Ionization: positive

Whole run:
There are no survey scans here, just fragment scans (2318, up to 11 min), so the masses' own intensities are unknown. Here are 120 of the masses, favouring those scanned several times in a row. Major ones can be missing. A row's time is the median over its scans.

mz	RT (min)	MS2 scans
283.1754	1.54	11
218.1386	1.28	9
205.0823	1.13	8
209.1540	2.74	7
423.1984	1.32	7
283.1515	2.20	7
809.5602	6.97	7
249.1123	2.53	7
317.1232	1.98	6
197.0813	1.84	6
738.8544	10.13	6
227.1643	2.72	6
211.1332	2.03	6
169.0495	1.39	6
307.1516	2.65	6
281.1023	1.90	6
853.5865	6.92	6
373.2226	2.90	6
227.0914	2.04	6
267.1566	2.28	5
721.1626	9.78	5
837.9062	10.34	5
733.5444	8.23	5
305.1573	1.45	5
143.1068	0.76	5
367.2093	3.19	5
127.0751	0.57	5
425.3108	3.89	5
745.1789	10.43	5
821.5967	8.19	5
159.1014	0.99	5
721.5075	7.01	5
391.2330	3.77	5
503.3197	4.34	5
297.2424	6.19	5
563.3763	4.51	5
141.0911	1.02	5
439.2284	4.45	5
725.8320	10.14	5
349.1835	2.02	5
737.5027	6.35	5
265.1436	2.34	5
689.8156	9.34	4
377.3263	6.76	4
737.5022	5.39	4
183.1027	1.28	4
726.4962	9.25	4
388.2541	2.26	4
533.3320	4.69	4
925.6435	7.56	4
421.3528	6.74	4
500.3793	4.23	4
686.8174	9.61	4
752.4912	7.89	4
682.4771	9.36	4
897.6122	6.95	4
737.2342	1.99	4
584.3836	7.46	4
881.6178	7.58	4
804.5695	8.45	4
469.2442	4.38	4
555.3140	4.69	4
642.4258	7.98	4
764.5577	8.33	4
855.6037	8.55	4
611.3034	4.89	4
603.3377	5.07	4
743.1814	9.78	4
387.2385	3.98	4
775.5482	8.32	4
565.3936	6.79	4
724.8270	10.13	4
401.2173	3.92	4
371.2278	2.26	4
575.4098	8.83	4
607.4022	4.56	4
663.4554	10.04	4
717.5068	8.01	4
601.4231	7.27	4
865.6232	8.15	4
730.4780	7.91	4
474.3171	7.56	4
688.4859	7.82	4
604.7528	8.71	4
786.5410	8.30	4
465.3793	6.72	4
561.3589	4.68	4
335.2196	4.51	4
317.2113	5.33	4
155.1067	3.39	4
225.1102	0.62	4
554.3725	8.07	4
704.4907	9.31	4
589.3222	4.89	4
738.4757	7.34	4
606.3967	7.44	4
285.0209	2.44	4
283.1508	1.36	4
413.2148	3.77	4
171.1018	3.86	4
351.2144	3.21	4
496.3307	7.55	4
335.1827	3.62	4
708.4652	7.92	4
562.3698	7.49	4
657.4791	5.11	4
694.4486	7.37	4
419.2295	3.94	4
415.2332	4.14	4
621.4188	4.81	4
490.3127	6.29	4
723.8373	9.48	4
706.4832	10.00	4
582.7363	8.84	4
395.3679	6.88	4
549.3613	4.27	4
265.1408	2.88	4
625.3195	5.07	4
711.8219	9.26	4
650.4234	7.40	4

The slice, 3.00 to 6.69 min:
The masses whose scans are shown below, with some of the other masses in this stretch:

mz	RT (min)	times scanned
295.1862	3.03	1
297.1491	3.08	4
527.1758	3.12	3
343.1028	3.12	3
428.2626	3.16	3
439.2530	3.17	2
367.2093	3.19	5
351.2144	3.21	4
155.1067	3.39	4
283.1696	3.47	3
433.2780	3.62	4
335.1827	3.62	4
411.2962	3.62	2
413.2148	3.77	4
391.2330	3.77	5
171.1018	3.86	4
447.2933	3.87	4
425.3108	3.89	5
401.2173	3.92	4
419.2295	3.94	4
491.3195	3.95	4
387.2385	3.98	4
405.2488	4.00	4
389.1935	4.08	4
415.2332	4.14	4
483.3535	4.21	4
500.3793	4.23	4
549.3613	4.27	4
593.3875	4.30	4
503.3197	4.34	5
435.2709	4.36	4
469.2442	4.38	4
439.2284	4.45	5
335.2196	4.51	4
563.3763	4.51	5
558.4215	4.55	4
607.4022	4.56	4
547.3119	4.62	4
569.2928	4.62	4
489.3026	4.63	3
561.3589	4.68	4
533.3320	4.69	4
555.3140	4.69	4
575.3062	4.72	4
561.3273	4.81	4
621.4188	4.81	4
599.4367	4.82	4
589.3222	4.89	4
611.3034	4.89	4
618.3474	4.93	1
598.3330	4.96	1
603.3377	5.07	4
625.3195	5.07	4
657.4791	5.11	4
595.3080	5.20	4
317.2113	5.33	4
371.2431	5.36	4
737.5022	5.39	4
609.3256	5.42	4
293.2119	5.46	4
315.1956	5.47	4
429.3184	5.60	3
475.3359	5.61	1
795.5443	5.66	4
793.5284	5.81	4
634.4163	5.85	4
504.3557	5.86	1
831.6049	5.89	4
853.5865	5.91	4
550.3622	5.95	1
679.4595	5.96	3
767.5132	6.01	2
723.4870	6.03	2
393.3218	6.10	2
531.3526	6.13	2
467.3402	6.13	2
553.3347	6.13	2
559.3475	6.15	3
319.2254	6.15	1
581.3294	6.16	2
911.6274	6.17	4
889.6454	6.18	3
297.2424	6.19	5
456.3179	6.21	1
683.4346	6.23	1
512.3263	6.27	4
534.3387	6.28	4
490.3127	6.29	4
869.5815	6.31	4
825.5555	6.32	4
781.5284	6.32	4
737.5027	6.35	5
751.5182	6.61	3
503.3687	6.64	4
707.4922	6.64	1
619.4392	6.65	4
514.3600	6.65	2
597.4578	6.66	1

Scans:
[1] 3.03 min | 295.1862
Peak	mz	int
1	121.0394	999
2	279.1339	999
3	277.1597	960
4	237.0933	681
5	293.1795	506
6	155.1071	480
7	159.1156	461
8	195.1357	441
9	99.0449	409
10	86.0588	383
Not annotated.

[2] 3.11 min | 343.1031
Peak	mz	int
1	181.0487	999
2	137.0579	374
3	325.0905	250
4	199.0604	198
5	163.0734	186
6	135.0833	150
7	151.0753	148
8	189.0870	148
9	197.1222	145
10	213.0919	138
Composition C15H19O9+; not identified further. This scan alone may not settle the call.

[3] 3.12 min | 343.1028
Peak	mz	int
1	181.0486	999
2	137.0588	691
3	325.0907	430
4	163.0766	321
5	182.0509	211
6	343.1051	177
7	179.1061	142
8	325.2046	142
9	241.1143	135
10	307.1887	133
Tentative composition C15H19O9+.
Peak assignments: 137.0588 C8H9O2+ | 179.1061 C11H15O2+ | 181.0486 C9H9O4+ | 325.0907 C15H17O8+ | 343.1051 C15H19O9+ precursor

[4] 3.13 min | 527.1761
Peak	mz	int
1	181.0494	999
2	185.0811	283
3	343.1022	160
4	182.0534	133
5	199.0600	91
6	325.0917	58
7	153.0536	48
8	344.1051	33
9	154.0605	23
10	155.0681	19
Tentatively COc1cc(C(=O)OCC2OC(Oc3cc(OC)c(OC)c(OC)c3)C(O)C(O)C2O)cc(OC)c1O or a related isomer (C24H30O13, [M+H]+). Likely class: Tannins.
Peak assignments: 153.0536 C8H9O3+ | 181.0494 C9H9O4+ | 185.0811 C9H13O4+ | 199.0600 C9H11O5+ | 325.0917 C15H17O8+ | 343.1022 C15H19O9+
Possible structures for C24H30O13 [M+H]+ (probability): 0.12 COc1cc(C(=O)OCC2OC(Oc3cc(OC)c(OC)c(OC)c3)C(O)C(O)C2O)cc(OC)c1O | 0.04 COc1cc(OC)c(OC2OC(COC(=O)c3cc(OC)c(O)c(OC)c3)C(O)C(O)C2O)c(OC)c1 (in silico) | 0.84 something else

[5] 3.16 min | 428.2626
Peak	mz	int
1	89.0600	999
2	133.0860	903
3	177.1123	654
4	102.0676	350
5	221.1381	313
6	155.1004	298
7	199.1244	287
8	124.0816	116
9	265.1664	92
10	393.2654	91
Tentative composition C22H38NO7+. This scan alone may not settle the call.
Peak assignments: 89.0600 C4H9O2+ | 133.0860 C6H13O3+ | 177.1123 C8H17O4+ | 221.1381 C10H21O5+

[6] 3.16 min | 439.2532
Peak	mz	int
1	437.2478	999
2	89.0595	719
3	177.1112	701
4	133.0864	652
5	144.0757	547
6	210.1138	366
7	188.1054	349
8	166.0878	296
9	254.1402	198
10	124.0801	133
By mass alone: 144.0757 C5H10N3O2+, 133.0864 C6H13O3+, 89.0595 C4H9O2+. Possible markers: 133.0864 (polyethylene glycol unit), 89.0595 (polyethylene glycol unit).

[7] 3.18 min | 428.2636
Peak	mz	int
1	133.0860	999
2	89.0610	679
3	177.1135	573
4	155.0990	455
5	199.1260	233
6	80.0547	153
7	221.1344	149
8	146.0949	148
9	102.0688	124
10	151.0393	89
Tentative composition C22H38NO7+. This scan alone may not settle the call.

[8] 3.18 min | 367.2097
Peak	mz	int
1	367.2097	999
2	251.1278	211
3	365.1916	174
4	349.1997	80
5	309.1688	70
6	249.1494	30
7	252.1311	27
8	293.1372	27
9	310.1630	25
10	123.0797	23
Tentative composition C18H32NaO6+. This scan alone may not settle the call.

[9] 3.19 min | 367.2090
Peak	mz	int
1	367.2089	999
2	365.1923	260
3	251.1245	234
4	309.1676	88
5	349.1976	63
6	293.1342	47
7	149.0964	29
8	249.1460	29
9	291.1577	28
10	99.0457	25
Tentative composition C18H32NaO6+.
Peak assignments: 149.0964 C10H13O+ | 249.1460 C13H22NaO3+ | 251.1245 C12H20NaO4+ | 293.1342 C14H22NaO5+ | 309.1676 C15H26NaO5+ | 349.1976 C18H30NaO5+ | 367.2089 C18H32NaO6+ precursor

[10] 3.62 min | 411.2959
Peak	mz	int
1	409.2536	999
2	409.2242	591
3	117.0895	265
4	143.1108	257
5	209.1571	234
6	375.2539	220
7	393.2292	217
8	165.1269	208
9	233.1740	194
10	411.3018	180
No annotation.

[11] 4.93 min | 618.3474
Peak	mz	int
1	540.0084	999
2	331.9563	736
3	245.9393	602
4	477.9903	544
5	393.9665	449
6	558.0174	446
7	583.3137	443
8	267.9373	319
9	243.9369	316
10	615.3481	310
Tentative composition C26H48N7O10+. This spectrum alone may not be enough to confirm it. Much of the strong signal is not assigned to this ion.

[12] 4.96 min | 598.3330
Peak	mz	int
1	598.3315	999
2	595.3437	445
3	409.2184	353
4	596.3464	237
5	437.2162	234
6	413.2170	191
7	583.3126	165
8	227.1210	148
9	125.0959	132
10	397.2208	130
By mass alone: 125.0959 C8H13O+.

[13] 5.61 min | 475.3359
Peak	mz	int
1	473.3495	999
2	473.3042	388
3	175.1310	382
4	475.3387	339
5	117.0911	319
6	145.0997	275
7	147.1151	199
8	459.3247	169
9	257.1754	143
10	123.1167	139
By mass alone: 123.1167 C9H15+, 117.0911 C6H13O2+.

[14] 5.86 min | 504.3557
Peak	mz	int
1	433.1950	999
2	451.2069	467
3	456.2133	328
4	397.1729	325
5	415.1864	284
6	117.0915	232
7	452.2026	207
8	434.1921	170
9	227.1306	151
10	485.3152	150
By mass alone: 117.0915 C6H13O2+.

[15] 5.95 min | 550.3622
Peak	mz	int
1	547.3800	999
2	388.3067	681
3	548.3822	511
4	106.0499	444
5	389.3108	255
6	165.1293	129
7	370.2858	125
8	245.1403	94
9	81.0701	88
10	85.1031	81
By mass alone: 106.0499 C3H8NO3+, 81.0701 C6H9+.

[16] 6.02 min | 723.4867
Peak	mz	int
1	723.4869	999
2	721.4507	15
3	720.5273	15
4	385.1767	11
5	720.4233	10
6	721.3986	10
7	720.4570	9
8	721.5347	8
Tentative composition C35H72NaO13+. This ion alone may not settle the call.

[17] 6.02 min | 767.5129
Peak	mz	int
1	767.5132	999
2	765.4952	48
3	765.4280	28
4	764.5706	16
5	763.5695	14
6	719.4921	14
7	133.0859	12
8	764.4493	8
Tentative composition C37H76NaO14+. This ion alone may not settle the call.

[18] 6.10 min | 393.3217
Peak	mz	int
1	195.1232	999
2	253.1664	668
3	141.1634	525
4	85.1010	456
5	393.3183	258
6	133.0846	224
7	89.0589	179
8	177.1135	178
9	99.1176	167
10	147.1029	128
By mass alone: 141.1634 C10H21+, 89.0589 C4H9O2+, 85.1010 C6H13+. Possible markers: 89.0589 (polyethylene glycol unit).

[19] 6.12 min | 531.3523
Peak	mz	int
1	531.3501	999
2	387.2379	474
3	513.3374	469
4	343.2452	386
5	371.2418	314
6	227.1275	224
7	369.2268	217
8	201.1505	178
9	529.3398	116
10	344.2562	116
Tentative composition C28H51O9+.

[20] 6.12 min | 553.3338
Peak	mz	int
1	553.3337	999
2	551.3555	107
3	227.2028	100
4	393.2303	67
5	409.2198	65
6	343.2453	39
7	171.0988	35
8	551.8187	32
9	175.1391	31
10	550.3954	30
Tentative composition C30H49O9+. This scan alone may not settle the call.

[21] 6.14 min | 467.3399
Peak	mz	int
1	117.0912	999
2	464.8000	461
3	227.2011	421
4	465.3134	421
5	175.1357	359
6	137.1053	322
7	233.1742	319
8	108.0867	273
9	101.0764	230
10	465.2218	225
By mass alone: 117.0912 C6H13O2+.

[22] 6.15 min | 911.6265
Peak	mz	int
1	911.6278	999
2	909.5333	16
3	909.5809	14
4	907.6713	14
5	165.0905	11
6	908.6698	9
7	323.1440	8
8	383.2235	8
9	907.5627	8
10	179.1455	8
Tentative composition C45H92NaO16+. This ion alone may not settle the call.

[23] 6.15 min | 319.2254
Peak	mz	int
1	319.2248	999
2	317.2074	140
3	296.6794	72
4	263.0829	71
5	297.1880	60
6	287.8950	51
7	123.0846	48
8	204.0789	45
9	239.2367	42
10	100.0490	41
Tentative composition C20H31O3+. This scan alone may not settle the call.

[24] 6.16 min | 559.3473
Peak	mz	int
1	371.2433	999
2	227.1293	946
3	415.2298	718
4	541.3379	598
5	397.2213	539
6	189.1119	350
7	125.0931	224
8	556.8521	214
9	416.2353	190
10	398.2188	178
Tentative composition C29H51O10+. This scan alone may not settle the call.

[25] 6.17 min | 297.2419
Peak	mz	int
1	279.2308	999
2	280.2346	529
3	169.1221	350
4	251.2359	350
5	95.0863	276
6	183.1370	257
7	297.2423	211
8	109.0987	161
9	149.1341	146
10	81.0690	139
Composition C18H33O3+; not identified further. This scan alone may not settle the call.
Peak assignments: 81.0690 C6H9+ | 95.0863 C7H11+ | 169.1221 C10H17O2+ | 183.1370 C11H19O2+ | 251.2359 C17H31O+ | 279.2308 C18H31O2+ | 297.2423 C18H33O3+ precursor

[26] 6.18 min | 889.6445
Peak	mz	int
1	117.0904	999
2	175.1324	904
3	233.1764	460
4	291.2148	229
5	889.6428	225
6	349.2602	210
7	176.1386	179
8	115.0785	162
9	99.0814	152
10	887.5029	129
[M+H]+ of C45H92O16; best candidate, uncertain: CC(O)COC(C)COC(C)COC(C)COC(C)COC(C)COC(C)COC(C)COC(C)COC(C)COC(C)COC(C)COC(C)COC(C)COC(C)CO. This scan alone may not settle the call.
Peak assignments: 117.0904 C6H13O2+ | 175.1324 C9H19O3+ | 291.2148 C15H31O5+ | 889.6428 C45H93O16+ precursor
Possible structures for C45H92O16 [M+H]+ (probability): 0.65 CC(O)COC(C)COC(C)COC(C)COC(C)COC(C)COC(C)COC(C)COC(C)COC(C)COC(C)COC(C)COC(C)COC(C)COC(C)CO | 0.35 something else

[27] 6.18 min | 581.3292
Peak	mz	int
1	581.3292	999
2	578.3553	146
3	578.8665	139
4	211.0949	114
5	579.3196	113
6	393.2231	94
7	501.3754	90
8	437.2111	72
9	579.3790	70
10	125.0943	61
Composition C29H50NaO10+; not identified further. This scan alone may not settle the call.

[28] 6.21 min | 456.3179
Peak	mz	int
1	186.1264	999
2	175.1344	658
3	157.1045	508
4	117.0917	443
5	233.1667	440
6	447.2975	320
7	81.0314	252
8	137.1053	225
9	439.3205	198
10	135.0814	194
Tentative composition C21H46NO9+. This scan alone may not settle the call.

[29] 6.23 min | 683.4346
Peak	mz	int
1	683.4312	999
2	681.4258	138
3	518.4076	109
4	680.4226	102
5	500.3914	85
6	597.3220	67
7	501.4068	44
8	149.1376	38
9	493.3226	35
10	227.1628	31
Tentative composition C37H63O11+. This scan alone may not settle the call.

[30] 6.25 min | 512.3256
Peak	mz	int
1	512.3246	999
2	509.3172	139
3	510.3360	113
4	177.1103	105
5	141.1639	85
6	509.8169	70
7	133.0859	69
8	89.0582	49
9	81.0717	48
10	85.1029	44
By mass alone: 141.1639 C10H21+, 133.0859 C6H13O3+. Possible markers: 133.0859 (polyethylene glycol unit).

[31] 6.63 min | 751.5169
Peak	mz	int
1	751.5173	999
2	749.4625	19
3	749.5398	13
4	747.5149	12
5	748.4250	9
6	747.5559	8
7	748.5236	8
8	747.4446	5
Tentative composition C37H76NaO13+. This ion alone may not settle the call.

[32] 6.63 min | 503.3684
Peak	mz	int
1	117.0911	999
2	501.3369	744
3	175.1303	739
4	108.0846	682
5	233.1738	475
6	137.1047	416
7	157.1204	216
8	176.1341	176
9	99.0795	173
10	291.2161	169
By mass alone: 117.0911 C6H13O2+.

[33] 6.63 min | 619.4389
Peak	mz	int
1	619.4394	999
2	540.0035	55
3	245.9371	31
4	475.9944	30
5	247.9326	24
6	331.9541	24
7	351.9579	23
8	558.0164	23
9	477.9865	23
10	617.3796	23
Composition C31H64NaO10+; not identified further. This ion alone may not settle the call.

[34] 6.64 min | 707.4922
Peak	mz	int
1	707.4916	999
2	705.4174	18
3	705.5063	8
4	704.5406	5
Tentative composition C35H72NaO12+. This ion alone may not settle the call.

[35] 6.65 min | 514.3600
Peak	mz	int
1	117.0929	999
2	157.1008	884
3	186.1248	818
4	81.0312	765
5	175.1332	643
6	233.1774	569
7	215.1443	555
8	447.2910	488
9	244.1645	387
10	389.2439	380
By mass alone: 157.1008 C12H13+.

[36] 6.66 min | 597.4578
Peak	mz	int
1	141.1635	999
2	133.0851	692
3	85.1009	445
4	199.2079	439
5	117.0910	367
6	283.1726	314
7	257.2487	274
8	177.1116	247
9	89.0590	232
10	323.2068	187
[M+H]+ of C31H64O10; probably CCCCCCCCCCOCC(C)OCC(C)OCC(C)OCCOCCOCCOCCOCCOCCO or a near isomer. Likely class: Organooxygen compounds.
Peak assignments: 85.1009 C6H13+ | 89.0590 C4H9O2+ | 117.0910 C6H13O2+ | 133.0851 C6H13O3+ | 141.1635 C10H21+ | 177.1116 C8H17O4+ | 323.2068 C15H31O7+

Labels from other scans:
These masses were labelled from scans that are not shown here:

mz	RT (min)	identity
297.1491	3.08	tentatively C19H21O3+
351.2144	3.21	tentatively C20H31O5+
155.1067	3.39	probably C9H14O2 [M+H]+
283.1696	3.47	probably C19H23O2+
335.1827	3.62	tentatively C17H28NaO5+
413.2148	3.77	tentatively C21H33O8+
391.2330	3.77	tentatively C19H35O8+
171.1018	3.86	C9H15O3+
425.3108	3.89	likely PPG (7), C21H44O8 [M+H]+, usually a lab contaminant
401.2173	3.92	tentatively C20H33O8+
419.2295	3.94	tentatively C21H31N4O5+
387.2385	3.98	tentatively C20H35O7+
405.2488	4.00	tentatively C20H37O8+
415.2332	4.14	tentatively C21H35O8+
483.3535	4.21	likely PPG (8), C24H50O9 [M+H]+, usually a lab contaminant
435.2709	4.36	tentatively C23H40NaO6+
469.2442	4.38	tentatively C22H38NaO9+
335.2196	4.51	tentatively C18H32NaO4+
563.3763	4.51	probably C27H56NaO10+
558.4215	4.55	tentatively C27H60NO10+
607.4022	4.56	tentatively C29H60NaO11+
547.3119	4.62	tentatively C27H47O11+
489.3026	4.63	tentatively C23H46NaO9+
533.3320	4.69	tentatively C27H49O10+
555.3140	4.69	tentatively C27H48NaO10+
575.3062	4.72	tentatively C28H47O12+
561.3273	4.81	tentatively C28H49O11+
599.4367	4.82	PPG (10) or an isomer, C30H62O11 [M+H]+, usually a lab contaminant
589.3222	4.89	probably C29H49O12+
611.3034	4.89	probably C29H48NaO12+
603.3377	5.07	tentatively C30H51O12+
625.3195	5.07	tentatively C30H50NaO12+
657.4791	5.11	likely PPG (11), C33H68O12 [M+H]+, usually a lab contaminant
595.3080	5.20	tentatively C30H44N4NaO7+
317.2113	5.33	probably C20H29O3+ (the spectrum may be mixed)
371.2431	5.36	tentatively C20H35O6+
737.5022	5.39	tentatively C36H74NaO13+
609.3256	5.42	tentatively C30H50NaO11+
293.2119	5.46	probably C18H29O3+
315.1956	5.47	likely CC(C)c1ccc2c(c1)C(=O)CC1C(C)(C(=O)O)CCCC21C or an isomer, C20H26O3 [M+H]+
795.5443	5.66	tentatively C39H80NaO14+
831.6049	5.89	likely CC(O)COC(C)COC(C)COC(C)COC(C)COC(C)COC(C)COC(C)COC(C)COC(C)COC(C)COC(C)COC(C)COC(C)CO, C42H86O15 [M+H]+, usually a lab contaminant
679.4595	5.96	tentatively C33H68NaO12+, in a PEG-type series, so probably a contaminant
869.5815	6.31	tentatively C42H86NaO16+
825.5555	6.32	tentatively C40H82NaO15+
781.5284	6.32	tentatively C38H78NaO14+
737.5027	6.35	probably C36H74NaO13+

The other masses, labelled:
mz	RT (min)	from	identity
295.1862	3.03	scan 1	unlabelled
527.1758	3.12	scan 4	tentatively COc1cc(C(=O)OCC2OC(Oc3cc(OC)c(OC)c(OC)c3)C(O)C(O)C2O)cc(OC)c1O or an isomer, C24H30O13 [M+H]+
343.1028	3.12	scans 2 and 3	probably C15H19O9+
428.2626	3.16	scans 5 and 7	tentatively C22H38NO7+, in a PEG-type series, so probably a contaminant
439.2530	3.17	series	likely an ethoxylated polymer, in a series 44.026 Da apart in neutral mass
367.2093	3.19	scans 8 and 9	tentatively C18H32NaO6+
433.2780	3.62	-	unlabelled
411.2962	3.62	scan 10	unlabelled
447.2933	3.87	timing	probably [M+Na]+ of the molecule that gives 425.3108 (likely PPG (7)), usually a lab contaminant
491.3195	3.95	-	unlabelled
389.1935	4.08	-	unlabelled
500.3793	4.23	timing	probably [M+NH4]+ of the molecule that gives 483.3535 (likely PPG (8)), usually a lab contaminant
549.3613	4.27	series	likely an ethoxylated polymer, in a series 44.026 Da apart in neutral mass
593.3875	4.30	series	likely an ethoxylated polymer, in a series 44.026 Da apart in neutral mass
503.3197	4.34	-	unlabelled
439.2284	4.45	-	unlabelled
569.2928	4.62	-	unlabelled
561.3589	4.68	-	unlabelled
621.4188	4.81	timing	probably [M+Na]+ of the molecule that gives 599.4367 (PPG (10) or an isomer), usually a lab contaminant
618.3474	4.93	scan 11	tentatively C26H48N7O10+ (the spectrum may be mixed)
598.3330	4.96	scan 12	unlabelled
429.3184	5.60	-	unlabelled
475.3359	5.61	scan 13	unlabelled
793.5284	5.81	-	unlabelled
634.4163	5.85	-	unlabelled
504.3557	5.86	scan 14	unlabelled
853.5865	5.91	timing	probably [M+Na]+ of the molecule that gives 831.6049 (C42H86O15), usually a lab contaminant
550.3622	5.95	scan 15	unlabelled
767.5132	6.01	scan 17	tentatively C37H76NaO14+, in a PEG-type series, so probably a contaminant
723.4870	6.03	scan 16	tentatively C35H72NaO13+, in a PEG-type series, so probably a contaminant
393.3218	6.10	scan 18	unlabelled
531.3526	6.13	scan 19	tentatively C28H51O9+
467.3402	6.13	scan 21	unlabelled
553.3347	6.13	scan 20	tentatively C30H49O9+
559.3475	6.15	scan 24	tentatively C29H51O10+
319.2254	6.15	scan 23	tentatively C20H31O3+
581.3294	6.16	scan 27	probably C29H50NaO10+
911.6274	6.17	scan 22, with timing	probably [M+Na]+ of the molecule that gives 889.6454 (C45H92O16), usually a lab contaminant
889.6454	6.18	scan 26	tentatively CC(O)COC(C)COC(C)COC(C)COC(C)COC(C)COC(C)COC(C)COC(C)COC(C)COC(C)COC(C)COC(C)COC(C)COC(C)CO, C45H92O16 [M+H]+, usually a lab contaminant
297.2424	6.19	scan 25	probably C18H33O3+
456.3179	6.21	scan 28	tentatively C21H46NO9+
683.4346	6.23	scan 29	tentatively C37H63O11+, in a PEG-type series, so probably a contaminant
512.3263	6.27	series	likely an ethoxylated polymer, in a series 44.026 Da apart in neutral mass
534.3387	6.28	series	likely an ethoxylated polymer, in a series 44.026 Da apart in neutral mass
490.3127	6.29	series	likely an ethoxylated polymer, in a series 44.026 Da apart in neutral mass
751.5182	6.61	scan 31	tentatively C37H76NaO13+
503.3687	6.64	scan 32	unlabelled
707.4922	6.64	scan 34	tentatively C35H72NaO12+
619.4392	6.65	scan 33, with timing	probably [M+Na]+ of the molecule that gives 597.4578 (C31H64O10), usually a lab contaminant
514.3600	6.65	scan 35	unlabelled
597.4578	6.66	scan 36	likely CCCCCCCCCCOCC(C)OCC(C)OCC(C)OCCOCCOCCOCCOCCOCCO or an isomer, C31H64O10 [M+H]+, usually a lab contaminant

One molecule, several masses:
- At 3.89 min, 2 masses probably come from one molecule, likely PPG (7) (C21H44O8), usually a lab contaminant: 425.3108 [M+H]+ and 447.2933 [M+Na]+.
- At 4.21 min, 2 masses probably come from one molecule, likely PPG (8) (C24H50O9), usually a lab contaminant: 483.3535 [M+H]+ and 500.3793 [M+NH4]+.
- At 4.82 min, 2 masses probably come from one molecule, PPG (10) or an isomer (C30H62O11), usually a lab contaminant: 599.4367 [M+H]+ and 621.4188 [M+Na]+.
- At 5.89 min, 2 masses probably come from one molecule, likely CC(O)COC(C)COC(C)COC(C)COC(C)COC(C)COC(C)COC(C)COC(C)COC(C)COC(C)COC(C)COC(C)COC(C)CO (C42H86O15), usually a lab contaminant: 831.6049 [M+H]+ and 853.5865 [M+Na]+.
- At 6.18 min, 2 masses probably come from one molecule, tentatively CC(O)COC(C)COC(C)COC(C)COC(C)COC(C)COC(C)COC(C)COC(C)COC(C)COC(C)COC(C)COC(C)COC(C)COC(C)CO (C45H92O16), usually a lab contaminant: 889.6454 [M+H]+ and 911.6274 [M+Na]+.
- At 6.66 min, 2 masses probably come from one molecule, likely CCCCCCCCCCOCC(C)OCC(C)OCC(C)OCCOCCOCCOCCOCCOCCO or an isomer (C31H64O10), usually a lab contaminant: 597.4578 [M+H]+ and 619.4392 [M+Na]+.